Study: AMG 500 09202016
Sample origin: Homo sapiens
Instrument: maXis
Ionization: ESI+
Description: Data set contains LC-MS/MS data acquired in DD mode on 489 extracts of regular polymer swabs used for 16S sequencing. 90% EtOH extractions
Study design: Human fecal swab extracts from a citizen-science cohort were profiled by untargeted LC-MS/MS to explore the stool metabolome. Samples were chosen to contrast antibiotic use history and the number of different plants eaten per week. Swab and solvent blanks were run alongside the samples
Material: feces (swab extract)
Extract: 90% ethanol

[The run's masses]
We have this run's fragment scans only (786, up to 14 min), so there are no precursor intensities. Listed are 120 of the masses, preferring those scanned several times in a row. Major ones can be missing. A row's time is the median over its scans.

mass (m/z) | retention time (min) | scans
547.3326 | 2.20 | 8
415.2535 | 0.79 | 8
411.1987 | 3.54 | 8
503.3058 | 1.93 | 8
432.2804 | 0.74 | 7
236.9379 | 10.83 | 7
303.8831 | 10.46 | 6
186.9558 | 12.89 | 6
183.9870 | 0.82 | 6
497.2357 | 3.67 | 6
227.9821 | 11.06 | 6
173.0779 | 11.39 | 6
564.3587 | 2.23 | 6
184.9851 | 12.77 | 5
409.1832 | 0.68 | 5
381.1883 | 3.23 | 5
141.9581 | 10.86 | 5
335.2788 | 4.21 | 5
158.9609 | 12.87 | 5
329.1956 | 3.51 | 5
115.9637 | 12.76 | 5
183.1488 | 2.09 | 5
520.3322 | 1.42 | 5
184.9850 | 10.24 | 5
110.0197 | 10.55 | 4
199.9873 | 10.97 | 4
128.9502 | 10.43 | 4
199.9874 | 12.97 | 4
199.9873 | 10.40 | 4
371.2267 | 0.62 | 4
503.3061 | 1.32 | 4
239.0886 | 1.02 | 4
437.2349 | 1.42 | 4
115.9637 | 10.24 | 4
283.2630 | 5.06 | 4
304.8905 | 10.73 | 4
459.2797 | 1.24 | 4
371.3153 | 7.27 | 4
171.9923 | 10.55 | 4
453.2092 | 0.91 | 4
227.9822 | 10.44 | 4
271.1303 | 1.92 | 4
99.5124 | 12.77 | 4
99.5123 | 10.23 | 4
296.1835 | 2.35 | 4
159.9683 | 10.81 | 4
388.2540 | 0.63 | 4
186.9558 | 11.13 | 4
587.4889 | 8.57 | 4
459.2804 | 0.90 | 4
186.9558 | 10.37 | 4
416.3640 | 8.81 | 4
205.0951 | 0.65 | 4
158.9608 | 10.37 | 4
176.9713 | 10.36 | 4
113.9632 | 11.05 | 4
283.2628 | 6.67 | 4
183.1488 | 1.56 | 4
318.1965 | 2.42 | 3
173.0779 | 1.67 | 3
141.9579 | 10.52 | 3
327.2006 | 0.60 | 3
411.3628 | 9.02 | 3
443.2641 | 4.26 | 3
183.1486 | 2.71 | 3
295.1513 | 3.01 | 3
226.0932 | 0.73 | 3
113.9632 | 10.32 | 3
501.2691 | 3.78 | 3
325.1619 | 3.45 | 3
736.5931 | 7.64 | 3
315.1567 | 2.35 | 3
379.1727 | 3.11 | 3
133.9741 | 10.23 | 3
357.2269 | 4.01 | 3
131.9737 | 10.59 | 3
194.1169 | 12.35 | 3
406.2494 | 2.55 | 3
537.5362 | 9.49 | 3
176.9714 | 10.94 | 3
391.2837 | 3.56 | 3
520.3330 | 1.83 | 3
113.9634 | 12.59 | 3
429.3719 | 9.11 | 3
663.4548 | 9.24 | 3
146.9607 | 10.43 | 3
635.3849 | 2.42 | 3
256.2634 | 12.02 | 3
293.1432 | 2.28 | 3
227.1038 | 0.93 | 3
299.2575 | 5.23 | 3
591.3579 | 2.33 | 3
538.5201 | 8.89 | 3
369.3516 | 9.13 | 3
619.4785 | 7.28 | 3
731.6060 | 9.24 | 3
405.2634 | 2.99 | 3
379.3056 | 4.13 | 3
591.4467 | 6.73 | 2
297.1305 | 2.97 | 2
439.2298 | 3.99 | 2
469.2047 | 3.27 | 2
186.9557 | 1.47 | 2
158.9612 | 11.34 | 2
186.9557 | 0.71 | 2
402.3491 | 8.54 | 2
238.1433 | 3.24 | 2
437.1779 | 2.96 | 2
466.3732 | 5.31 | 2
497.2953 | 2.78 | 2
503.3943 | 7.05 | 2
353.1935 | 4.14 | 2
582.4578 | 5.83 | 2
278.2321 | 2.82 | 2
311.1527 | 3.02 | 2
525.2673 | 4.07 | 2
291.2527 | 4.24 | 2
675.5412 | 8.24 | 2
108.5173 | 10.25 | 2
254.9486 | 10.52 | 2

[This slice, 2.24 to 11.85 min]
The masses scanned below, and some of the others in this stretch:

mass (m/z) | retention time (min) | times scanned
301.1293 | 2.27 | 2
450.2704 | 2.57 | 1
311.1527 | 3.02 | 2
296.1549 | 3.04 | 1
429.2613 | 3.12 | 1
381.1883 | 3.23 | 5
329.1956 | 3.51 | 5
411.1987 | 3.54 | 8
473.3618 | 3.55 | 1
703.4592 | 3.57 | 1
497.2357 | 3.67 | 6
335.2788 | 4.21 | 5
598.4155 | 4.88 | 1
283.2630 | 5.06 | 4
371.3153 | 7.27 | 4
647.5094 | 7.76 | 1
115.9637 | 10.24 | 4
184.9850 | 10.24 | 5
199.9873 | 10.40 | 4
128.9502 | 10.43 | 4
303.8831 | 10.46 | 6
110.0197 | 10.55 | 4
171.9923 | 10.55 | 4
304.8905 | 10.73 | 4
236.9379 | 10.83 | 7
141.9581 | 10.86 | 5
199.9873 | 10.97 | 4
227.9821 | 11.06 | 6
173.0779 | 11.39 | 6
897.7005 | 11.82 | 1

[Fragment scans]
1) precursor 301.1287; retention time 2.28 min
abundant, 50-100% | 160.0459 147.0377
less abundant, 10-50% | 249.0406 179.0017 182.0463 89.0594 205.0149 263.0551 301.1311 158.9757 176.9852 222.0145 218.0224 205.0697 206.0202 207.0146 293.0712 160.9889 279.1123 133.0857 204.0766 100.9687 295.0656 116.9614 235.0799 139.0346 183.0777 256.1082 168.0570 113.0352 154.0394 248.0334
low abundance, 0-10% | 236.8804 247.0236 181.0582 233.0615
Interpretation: Mass differences fit CH3NO to 256.1082. By mass alone: 89.0594 C4H9O2+.

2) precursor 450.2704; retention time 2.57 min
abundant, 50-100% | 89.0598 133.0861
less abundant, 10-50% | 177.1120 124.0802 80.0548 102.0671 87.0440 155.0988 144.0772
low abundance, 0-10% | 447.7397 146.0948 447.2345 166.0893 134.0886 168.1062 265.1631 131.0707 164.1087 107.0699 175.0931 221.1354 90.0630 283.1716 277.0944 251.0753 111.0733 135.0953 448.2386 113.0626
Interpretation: Tentative composition C21H40NO9+. This ion alone may not settle the call. (p = 0.79).
Fragment ions: 87.0440: C4H7O2+; 89.0598: C4H9O2+; 107.0699: C4H11O3+; 131.0707: C6H11O3+; 133.0861: C6H13O3+; 177.1120: C8H17O4+; 265.1631: C12H25O6+

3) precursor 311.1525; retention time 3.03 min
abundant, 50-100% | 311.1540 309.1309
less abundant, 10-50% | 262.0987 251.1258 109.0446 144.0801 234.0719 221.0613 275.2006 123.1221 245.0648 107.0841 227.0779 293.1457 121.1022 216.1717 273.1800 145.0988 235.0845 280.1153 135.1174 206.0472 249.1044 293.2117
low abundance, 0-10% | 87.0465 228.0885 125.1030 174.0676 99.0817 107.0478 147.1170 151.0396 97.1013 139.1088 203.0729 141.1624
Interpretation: By mass alone: 147.1170 C11H15+, 144.0801 C10H10N+, 135.1174 C10H15+, 97.1013 C7H13+.

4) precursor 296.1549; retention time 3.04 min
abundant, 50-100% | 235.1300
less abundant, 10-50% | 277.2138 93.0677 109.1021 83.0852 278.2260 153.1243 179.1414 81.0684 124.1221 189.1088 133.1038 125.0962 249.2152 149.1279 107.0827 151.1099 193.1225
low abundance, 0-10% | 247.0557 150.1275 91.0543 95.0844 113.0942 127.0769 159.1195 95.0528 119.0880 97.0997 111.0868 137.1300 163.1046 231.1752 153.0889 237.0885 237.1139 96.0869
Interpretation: By mass alone: 109.1021 C8H13+, 91.0543 C7H7+, 83.0852 C6H11+.

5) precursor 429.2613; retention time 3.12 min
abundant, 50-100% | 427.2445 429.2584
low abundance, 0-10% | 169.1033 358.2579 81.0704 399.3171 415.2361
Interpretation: The ion is C24H38NaO5+.

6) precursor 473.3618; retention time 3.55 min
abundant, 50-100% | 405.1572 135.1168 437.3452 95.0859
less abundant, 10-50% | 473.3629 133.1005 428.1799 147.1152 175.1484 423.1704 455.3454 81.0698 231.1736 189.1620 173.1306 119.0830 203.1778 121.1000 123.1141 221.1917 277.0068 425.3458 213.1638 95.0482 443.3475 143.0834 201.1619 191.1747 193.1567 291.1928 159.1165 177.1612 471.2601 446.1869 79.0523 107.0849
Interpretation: The ion is C30H49O4+.

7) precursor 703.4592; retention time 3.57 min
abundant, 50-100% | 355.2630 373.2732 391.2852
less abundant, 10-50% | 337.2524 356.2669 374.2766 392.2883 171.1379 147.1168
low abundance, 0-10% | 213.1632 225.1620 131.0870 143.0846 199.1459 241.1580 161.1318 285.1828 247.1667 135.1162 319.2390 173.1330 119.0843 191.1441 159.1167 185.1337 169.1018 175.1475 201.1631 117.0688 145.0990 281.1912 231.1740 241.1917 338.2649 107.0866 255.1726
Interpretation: By mass alone: 173.1330 C13H17+, 161.1318 C12H17+, 159.1167 C12H15+, 147.1168 C11H15+, 143.0846 C11H11+, 135.1162 C10H15+.

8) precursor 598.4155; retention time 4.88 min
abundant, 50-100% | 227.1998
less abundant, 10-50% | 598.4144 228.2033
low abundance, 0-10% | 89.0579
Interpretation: Tentatively CCCCCCCCCCCC(=O)OCCOCCOCCOCCOCCOCCOCCOCCC(=O)O or a related isomer (C29H56O11, [M+NH4]+). (p = 0.52).
Fragment ions: 227.1998: C14H27O2+; 598.4144: C29H60NO11+ (precursor)
Chance of each structure for C29H56O11 [M+NH4]+: CCCCCCCCCCCC(=O)OCCOCCOCCOCCOCCOCCOCCOCCC(=O)O 0.41; CCCCCCCCCCCC(=O)OCCOCCOCCOCCOCCOCCOCCOCC(=O)OC 0.11; something else 0.48

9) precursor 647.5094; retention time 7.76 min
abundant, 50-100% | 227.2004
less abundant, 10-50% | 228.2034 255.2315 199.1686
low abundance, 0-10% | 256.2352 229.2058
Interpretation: Tentative composition C36H71O9+. This ion alone may not settle the call. (p = 0.74).
Fragment ions: 199.1686: C12H23O2+; 227.2004: C14H27O2+; 255.2315: C16H31O2+

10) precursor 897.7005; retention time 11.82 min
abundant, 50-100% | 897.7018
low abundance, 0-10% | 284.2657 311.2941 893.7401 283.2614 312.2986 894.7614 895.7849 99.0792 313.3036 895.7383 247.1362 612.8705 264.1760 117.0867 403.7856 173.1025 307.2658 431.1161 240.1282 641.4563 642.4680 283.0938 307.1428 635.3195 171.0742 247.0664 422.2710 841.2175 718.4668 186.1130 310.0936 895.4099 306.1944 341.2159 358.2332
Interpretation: Tentative composition C50H98NaO11+. This ion alone may not settle the call.

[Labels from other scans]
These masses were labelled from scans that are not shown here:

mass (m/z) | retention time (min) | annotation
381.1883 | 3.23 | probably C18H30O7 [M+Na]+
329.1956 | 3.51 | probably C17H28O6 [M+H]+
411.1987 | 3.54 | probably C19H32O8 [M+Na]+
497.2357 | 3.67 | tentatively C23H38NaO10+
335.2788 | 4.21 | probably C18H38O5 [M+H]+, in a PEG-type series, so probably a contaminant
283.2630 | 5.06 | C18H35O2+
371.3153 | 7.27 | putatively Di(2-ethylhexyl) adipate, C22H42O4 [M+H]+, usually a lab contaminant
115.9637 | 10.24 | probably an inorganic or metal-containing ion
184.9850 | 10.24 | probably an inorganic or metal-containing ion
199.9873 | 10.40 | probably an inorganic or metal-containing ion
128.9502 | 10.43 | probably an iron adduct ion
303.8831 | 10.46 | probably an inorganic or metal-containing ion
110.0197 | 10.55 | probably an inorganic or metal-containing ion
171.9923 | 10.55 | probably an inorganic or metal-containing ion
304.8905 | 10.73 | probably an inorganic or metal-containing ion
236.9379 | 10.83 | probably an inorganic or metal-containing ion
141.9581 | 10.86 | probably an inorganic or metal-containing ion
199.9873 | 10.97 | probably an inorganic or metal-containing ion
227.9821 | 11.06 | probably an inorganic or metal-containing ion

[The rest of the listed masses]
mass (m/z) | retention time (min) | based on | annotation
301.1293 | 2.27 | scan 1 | unknown
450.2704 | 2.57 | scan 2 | tentatively C21H40NO9+
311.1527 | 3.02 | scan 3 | unknown
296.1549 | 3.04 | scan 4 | unknown
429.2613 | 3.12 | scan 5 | probably C24H38NaO5+
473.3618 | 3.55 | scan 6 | probably C30H49O4+
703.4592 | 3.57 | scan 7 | unknown
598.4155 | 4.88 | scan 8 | tentatively CCCCCCCCCCCC(=O)OCCOCCOCCOCCOCCOCCOCCOCCC(=O)O or an isomer, C29H56O11 [M+NH4]+, usually a lab contaminant
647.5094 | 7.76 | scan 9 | tentatively C36H71O9+
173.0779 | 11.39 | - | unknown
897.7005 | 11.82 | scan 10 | tentatively C50H98NaO11+